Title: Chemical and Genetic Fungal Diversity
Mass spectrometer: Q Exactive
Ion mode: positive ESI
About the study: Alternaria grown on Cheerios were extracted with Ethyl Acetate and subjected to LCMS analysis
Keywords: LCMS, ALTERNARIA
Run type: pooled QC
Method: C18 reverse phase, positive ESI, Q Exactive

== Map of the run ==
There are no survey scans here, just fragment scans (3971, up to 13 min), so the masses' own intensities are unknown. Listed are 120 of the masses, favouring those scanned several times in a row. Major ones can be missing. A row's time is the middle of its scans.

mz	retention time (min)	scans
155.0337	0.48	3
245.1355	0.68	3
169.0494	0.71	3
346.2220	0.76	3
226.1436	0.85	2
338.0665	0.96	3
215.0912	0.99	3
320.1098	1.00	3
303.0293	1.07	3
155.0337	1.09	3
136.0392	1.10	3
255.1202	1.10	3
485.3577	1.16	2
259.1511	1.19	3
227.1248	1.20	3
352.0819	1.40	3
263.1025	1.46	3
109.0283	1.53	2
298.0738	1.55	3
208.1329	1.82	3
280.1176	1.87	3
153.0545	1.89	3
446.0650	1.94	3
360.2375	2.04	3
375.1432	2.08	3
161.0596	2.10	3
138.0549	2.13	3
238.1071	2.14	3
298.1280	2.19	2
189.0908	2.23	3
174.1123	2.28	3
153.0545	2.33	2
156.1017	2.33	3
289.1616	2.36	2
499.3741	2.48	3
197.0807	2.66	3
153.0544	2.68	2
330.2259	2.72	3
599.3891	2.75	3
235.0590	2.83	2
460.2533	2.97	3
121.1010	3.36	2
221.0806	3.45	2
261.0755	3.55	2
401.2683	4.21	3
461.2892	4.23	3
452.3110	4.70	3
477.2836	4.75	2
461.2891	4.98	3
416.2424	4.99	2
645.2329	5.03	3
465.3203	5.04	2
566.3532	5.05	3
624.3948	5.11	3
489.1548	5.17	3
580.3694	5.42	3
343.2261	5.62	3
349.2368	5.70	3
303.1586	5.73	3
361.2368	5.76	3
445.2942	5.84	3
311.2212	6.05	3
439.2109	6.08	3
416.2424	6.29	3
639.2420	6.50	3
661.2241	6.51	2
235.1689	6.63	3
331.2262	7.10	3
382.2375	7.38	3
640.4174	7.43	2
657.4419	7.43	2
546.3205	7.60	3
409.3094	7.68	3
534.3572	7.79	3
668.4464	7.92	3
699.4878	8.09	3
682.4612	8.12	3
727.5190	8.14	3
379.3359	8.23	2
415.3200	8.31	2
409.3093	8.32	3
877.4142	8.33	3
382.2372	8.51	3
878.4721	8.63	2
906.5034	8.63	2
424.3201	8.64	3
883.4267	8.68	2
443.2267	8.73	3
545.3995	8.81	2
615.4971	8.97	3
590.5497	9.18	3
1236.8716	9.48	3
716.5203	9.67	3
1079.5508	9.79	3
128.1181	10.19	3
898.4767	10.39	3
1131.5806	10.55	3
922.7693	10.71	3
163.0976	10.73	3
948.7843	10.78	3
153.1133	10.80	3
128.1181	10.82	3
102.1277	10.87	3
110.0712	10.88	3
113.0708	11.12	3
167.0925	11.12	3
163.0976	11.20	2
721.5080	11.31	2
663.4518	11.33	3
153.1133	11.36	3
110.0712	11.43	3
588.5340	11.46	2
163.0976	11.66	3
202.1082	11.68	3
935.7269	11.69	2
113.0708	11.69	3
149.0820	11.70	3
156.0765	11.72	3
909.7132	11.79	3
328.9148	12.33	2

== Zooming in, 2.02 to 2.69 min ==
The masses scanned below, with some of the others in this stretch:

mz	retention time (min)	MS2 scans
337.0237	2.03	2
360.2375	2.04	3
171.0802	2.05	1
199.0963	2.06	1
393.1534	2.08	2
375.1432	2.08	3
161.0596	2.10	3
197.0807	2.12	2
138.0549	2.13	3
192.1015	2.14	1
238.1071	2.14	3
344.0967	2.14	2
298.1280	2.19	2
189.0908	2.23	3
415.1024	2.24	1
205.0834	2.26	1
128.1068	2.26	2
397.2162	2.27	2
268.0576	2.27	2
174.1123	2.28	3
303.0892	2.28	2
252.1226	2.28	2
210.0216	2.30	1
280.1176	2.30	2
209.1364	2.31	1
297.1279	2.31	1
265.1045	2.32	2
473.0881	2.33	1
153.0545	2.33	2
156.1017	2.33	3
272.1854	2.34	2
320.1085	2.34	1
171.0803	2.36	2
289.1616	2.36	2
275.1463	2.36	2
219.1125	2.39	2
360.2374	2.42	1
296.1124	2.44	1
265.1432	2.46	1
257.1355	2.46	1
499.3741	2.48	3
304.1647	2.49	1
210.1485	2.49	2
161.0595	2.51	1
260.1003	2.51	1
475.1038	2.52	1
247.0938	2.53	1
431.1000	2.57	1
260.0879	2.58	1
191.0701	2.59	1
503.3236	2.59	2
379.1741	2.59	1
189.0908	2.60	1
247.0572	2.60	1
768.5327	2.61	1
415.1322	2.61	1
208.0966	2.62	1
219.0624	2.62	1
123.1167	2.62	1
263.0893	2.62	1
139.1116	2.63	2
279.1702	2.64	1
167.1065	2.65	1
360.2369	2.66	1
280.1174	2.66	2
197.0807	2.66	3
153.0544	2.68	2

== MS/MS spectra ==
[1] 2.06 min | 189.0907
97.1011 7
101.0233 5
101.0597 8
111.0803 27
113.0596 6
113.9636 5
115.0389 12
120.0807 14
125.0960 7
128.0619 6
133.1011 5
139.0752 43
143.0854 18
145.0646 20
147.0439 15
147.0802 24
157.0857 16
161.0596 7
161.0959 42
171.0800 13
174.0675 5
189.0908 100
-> Level 4: C12H13O2+.
Peaks: 189.0908 = C12H13O2+ (precursor); 174.0675 = C11H10O2+•; 171.0800 = C12H11O+; 161.0959 = C11H13O+; 161.0596 = C10H9O2+; 147.0802 = C10H11O+; 147.0439 = C9H7O2+; 145.0646 = C10H9O+; 143.0854 = C11H11+; 139.0752 = C8H11O2+; 133.1011 = C10H13+; 128.0619 = C10H8+•; 113.0596 = C6H9O2+; 101.0597 = C5H9O2+

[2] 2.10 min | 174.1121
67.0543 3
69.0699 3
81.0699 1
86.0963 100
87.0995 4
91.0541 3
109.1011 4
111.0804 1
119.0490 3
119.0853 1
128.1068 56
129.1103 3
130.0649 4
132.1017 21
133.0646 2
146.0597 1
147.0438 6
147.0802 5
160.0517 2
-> Tentatively N-acetyl-l-leucine, CC(=O)NC(CC(C)C)C(=O)O or a related isomer (C8H15NO3, [M+H]+). Likely class: Carboxylic acids and derivatives.
Peaks: 132.1017 = C6H14NO2+; 128.1068 = C7H14NO+; 86.0963 = C5H12N+

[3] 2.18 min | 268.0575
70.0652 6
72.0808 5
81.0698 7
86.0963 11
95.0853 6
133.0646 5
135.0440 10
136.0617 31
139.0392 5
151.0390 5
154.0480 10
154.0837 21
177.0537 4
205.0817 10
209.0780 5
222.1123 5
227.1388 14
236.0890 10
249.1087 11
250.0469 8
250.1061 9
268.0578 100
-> Best ion formula, uncertain: C13H11NNaO4+. Another ion of the same compound would help confirm this.

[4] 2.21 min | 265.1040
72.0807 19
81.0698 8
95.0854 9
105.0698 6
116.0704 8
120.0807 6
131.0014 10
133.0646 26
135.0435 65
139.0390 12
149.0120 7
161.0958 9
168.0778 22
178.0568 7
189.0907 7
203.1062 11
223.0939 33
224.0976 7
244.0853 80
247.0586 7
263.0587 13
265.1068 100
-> Losses from the precursor: C2H2O to 223.0939. Fragments with one fitting formula: 139.0390 C7H7O3+, 120.0807 C8H10N+, 116.0704 C5H10NO2+, 105.0698 C8H9+, 95.0854 C7H11+, 81.0698 C6H9+, 72.0807 C4H10N+.

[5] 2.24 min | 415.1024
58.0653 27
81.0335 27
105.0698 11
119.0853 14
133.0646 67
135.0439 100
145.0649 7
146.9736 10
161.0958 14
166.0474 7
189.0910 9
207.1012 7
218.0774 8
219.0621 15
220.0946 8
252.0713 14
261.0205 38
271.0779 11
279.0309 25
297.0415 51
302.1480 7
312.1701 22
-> Fragments with one fitting formula: 119.0853 C9H11+, 105.0698 C8H9+, 81.0335 C5H5O+, 58.0653 C3H8N+.

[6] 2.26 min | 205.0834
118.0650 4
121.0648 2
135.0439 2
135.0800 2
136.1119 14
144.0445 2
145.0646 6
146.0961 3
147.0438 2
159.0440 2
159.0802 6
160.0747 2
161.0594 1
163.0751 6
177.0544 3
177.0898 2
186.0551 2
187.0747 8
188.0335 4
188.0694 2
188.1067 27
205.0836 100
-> Best ion formula, uncertain: C10H14NaO3+. A better scan would help confirm this.

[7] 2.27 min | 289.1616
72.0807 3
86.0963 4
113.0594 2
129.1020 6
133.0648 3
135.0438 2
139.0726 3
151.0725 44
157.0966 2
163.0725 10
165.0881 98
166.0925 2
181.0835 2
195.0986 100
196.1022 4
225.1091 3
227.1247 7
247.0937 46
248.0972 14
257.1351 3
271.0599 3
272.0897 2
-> Likely formula C10H20N6O4 ([M+H]+, ion C10H21N6O4+).

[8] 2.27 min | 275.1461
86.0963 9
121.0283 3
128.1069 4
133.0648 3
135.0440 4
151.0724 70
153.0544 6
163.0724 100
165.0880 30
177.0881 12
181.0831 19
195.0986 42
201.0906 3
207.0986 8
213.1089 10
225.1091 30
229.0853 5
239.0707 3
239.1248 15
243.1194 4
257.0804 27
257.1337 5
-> Best ion formula, uncertain: C9H19N6O4+.
Peaks: 243.1194 = C8H15N6O3+; 239.1248 = C9H15N6O2+; 225.1091 = C8H13N6O2+; 213.1089 = C7H13N6O2+; 207.0986 = C8H11N6O+; 195.0986 = C7H11N6O+; 181.0831 = C6H9N6O+; 177.0881 = C7H9N6+; 165.0880 = C6H9N6+; 163.0724 = C6H7N6+; 86.0963 = C5H12N+
Candidates for C9H18N6O4 [M+H]+, with the chance of each: COCN(CO)c1nc(N)nc(N(CO)COC)n1 (in silico): 9%; COCN(COC)c1nc(N)nc(N(CO)CO)n1: 7%; COCNc1nc(NCOC)nc(N(CO)CO)n1: 4%; other: 80%

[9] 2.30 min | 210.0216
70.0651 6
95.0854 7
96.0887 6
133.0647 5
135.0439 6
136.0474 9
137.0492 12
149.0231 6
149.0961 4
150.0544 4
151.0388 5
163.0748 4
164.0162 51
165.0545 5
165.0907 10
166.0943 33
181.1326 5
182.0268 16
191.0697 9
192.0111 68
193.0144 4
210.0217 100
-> Best ion formula, uncertain: C9H8NO3S+.
Peaks: 210.0217 = C9H8NO3S+ (precursor); 192.0111 = C9H6NO2S+; 182.0268 = C8H8NO2S+; 164.0162 = C8H6NOS+; 151.0388 = C8H7O3+; 150.0544 = C8H8NO2+; 149.0231 = C8H5O3+; 135.0439 = C8H7O2+

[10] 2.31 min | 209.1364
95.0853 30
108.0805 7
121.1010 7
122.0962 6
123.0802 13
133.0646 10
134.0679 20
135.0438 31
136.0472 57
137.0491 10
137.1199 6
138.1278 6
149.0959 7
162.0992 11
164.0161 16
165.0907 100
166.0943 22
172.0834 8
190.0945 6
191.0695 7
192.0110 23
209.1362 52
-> Ion formula C12H18NO2+; adduct and structure open. The selected precursor is its M+1 isotope peak.

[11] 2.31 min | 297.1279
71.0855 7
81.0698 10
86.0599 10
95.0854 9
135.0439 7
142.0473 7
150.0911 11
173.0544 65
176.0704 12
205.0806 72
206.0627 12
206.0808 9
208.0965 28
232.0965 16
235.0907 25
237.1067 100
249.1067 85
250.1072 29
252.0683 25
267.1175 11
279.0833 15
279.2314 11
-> Best ion formula, uncertain: C9H18N6NaO4+. A better scan would help confirm this.
Peaks: 267.1175 = C8H16N6NaO3+; 249.1067 = C8H14N6NaO2+; 237.1067 = C7H14N6NaO2+; 235.0907 = C7H12N6NaO2+; 205.0806 = C6H10N6NaO+; 142.0473 = C4H9NNaO3+; 86.0599 = C4H8NO+; 71.0855 = C5H11+
Candidates for C9H18N6O4 [M+Na]+, with the chance of each: COCN(CO)c1nc(N)nc(N(CO)COC)n1 (in silico): 8%; COCN(COC)c1nc(N)nc(N(CO)CO)n1: 5%; COCNc1nc(NCOC)nc(N(CO)CO)n1: 4%; other: 83%

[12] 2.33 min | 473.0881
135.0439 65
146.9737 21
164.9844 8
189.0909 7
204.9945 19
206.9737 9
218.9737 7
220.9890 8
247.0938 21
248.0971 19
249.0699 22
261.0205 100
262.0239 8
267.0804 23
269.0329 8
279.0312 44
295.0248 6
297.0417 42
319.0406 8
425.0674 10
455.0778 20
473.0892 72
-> Likely calcium adduct ion: CaC17H25N2O9S+.

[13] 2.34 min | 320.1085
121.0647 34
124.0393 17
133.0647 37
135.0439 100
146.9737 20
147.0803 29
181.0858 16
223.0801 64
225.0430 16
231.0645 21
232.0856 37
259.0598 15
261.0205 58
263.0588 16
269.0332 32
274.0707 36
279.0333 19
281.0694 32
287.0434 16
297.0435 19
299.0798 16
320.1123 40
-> Reads as metal adduct ion.

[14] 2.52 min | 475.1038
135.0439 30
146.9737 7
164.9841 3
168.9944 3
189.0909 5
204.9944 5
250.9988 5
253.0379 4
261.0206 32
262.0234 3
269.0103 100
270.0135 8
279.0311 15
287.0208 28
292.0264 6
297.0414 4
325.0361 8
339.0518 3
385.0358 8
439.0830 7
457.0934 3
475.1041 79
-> Reads as metal adduct ion.

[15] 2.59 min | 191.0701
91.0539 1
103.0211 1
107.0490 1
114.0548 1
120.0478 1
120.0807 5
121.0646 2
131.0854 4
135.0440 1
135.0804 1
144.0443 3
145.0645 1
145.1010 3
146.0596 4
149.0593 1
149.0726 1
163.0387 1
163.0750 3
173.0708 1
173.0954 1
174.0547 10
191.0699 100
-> Losses from the precursor: CO to 163.0750. Fragments with one fitting formula: 135.0804 C9H11O+, 131.0854 C10H11+, 121.0646 C8H9O+, 114.0548 C5H8NO2+, 107.0490 C7H7O+, 91.0539 C7H7+.

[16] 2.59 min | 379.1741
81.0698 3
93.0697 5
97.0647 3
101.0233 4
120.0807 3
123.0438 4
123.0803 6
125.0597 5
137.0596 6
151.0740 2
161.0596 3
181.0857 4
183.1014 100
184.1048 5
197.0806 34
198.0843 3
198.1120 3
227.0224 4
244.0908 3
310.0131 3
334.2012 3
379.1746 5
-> Likely formula C20H26O7 ([M+H]+, ion C20H27O7+).
Peaks: 379.1746 = C20H27O7+ (precursor); 197.0806 = C10H13O4+; 183.1014 = C10H15O3+; 181.0857 = C10H13O3+; 137.0596 = C8H9O2+; 125.0597 = C7H9O2+; 123.0803 = C8H11O+; 93.0697 = C7H9+
Candidates for C20H26O7 [M+H]+, with the chance of each: CC(=O)CC1CCCC=CC(=O)OC(CC(C)=O)CCC(=O)C=CC(=O)O1 (in silico): 21%; other: 79%

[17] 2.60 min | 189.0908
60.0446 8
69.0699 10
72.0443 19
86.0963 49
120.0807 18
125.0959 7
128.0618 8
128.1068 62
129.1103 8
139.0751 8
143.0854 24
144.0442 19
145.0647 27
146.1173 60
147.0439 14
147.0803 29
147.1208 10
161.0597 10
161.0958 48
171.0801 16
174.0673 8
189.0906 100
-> Losses from the precursor: H2O to 171.0801, CO to 161.0958, C2H2O to 147.0803, CH2O2 to 143.0854. Fragments with one fitting formula: 143.0854 C11H11+, 128.1068 C7H14NO+, 125.0959 C8H13O+, 120.0807 C8H10N+, 86.0963 C5H12N+, 69.0699 C5H9+. Possible markers: 120.0807 (phenylalanine immonium), 86.0963 (leucine or isoleucine immonium).

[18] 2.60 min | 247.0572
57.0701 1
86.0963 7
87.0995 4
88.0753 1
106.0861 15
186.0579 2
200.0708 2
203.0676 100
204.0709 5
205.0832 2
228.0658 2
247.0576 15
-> Best ion formula, uncertain: C11H12NaO5+.
Peaks: 247.0576 = C11H12NaO5+ (precursor); 203.0676 = C10H12NaO3+

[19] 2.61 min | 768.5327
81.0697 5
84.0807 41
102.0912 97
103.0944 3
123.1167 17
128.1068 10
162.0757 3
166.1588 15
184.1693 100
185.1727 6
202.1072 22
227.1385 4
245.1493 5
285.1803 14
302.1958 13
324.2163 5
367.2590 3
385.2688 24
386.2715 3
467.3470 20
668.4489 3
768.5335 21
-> Fragments with one fitting formula: 166.1588 C11H20N+, 128.1068 C7H14NO+, 123.1167 C9H15+, 102.0912 C5H12NO+, 84.0807 C5H10N+, 81.0697 C6H9+. Possible markers: 84.0807 (lysine or pipecolate immonium).

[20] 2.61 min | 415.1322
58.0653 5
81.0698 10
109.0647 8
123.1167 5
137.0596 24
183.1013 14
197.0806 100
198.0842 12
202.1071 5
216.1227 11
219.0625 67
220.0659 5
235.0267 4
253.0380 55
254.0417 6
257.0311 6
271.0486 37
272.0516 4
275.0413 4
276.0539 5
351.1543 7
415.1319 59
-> Best ion formula, uncertain: C16H20N6NaO6+. Another ion of the same compound would help confirm this.
Peaks: 415.1319 = C16H20N6NaO6+ (precursor); 275.0413 = C11H7N4O5+; 216.1227 = C10H18NO4+; 202.1071 = C9H16NO4+; 197.0806 = C10H13O4+; 183.1013 = C10H15O3+; 137.0596 = C8H9O2+; 123.1167 = C9H15+; 109.0647 = C7H9O+; 81.0698 = C6H9+; 58.0653 = C3H8N+

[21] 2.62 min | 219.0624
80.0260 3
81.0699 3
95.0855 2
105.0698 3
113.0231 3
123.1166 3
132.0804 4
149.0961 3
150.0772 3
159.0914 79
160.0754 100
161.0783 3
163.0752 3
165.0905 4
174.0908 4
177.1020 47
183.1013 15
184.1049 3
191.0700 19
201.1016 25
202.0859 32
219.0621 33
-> Best ion formula, uncertain: C10H12NaO4+. Much of the strong signal is not assigned to this ion.

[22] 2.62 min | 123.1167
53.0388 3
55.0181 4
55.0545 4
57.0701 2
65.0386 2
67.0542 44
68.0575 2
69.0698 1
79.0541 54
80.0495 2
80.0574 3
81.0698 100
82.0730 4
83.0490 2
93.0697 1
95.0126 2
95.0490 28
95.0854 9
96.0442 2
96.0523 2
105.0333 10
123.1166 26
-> Ion formula C9H15+; adduct and structure open.
Peaks: 123.1166 = C9H15+ (precursor); 95.0854 = C7H11+; 81.0698 = C6H9+; 79.0541 = C6H7+; 67.0542 = C5H7+; 55.0545 = C4H7+

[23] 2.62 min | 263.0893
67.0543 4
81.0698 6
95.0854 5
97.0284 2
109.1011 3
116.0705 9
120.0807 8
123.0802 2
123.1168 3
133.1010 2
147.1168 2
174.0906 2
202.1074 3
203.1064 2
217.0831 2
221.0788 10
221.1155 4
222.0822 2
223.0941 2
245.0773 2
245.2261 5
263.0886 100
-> Losses from the precursor: C2H2O to 221.0788, CH2O2 to 217.0831. Fragments with one fitting formula: 133.1010 C10H13+, 123.1168 C9H15+, 123.0802 C8H11O+, 120.0807 C8H10N+, 116.0705 C5H10NO2+, 109.1011 C8H13+, 97.0284 C5H5O2+, 95.0854 C7H11+, 81.0698 C6H9+, 67.0543 C5H7+. Possible markers: 120.0807 (phenylalanine immonium).

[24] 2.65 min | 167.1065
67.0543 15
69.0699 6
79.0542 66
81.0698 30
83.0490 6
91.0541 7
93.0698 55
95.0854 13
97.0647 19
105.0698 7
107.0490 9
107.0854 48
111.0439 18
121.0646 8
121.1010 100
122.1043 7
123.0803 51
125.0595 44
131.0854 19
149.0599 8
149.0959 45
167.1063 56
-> Ion formula C10H15O2+; adduct and structure open.
Peaks: 167.1063 = C10H15O2+ (precursor); 149.0959 = C10H13O+; 131.0854 = C10H11+; 125.0595 = C7H9O2+; 123.0803 = C8H11O+; 121.1010 = C9H13+; 121.0646 = C8H9O+; 111.0439 = C6H7O2+; 107.0854 = C8H11+; 107.0490 = C7H7O+; 105.0698 = C8H9+; 97.0647 = C6H9O+; 95.0854 = C7H11+; 93.0698 = C7H9+; 91.0541 = C7H7+; 83.0490 = C5H7O+; 81.0698 = C6H9+; 79.0542 = C6H7+; 69.0699 = C5H9+; 67.0543 = C5H7+

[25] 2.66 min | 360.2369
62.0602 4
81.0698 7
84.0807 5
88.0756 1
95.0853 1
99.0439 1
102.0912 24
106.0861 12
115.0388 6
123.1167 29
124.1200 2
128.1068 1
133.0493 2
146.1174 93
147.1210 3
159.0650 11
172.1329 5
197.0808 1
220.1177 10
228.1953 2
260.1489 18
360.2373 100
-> Likely formula C18H33NO6 ([M+H]+, ion C18H34NO6+).
Peaks: 360.2373 = C18H34NO6+ (precursor); 260.1489 = C12H22NO5+; 220.1177 = C9H18NO5+; 172.1329 = C9H18NO2+; 159.0650 = C7H11O4+; 146.1174 = C7H16NO2+; 123.1167 = C9H15+; 115.0388 = C5H7O3+; 106.0861 = C4H12NO2+; 102.0912 = C5H12NO+; 84.0807 = C5H10N+; 81.0698 = C6H9+
Candidates for C18H33NO6 [M+H]+, with the chance of each: COC(=O)CCC(=O)OC1CC(C)(C)N(OCC(C)(C)O)C(C)(C)C1: 4%; CC(C)(O)CON1C(C)(C)CC(OC(=O)CCCC(=O)O)CC1(C)C: 3%; CC1(C)CC(O)CC(C)(C)N1CCOCCOC(=O)CCCC(=O)O (in silico): 3%; other: 90%

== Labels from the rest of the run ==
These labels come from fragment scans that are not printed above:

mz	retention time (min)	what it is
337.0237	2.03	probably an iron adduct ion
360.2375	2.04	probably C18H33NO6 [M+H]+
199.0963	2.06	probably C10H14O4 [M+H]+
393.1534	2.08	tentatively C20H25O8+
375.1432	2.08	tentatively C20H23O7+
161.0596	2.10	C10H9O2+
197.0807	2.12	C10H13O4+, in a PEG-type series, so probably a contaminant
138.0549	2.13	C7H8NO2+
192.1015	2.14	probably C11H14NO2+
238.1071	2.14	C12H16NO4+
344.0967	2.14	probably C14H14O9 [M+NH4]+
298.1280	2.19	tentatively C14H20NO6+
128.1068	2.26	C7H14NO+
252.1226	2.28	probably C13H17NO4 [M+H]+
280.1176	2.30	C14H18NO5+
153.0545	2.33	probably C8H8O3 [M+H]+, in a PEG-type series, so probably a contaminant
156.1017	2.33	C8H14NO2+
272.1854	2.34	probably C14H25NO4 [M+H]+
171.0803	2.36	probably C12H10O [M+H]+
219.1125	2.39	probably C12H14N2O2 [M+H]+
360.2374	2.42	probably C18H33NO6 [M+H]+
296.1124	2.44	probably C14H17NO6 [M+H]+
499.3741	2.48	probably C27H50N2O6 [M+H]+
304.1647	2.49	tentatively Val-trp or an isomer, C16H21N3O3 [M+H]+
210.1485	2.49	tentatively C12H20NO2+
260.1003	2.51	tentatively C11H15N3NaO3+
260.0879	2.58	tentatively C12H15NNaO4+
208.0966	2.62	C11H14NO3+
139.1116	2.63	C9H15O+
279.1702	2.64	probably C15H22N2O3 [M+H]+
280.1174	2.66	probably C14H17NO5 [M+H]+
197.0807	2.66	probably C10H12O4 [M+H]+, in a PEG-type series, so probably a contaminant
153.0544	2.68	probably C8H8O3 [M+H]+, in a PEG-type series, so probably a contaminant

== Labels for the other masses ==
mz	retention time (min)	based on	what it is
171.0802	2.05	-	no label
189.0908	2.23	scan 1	C12H13O2+
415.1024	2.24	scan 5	no label
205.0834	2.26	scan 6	tentatively C10H14NaO3+
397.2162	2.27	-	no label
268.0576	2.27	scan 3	tentatively C13H11NNaO4+
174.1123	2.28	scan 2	tentatively N-acetyl-l-leucine or an isomer, C8H15NO3 [M+H]+
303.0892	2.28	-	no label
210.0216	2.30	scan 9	tentatively C9H8NO3S+
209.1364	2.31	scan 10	perhaps an isotope peak of C12H18NO2+
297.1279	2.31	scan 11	tentatively C9H18N6NaO4+
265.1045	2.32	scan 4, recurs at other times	no label (perhaps background, or a peak's tail)
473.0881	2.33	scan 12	probably a calcium adduct ion
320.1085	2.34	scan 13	probably a metal adduct ion
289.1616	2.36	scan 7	probably C10H20N6O4 [M+H]+
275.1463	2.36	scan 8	tentatively C9H19N6O4+
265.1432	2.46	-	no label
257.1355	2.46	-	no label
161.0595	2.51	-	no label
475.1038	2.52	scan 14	probably a metal adduct ion
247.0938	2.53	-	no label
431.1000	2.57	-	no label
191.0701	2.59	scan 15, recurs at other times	no label (perhaps background, or a peak's tail)
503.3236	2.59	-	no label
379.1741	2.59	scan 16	probably C20H26O7 [M+H]+
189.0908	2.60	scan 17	no label
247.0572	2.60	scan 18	tentatively C11H12NaO5+
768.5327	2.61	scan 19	no label
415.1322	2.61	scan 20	tentatively C16H20N6NaO6+
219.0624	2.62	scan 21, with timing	probably [M+Na]+ of the molecule that gives 197.0807 (C10H12O4), in a PEG-type series, so probably a contaminant
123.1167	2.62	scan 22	C9H15+
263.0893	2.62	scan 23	no label
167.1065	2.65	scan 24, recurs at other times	C10H15O2+ (perhaps background, or a peak's tail)
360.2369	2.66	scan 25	probably C18H33NO6 [M+H]+

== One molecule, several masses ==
- At 2.66 min, 2 masses probably come from one molecule, C10H12O4, in a PEG-type series, so probably a contaminant: 197.0807 [M+H]+ and 219.0624 [M+Na]+.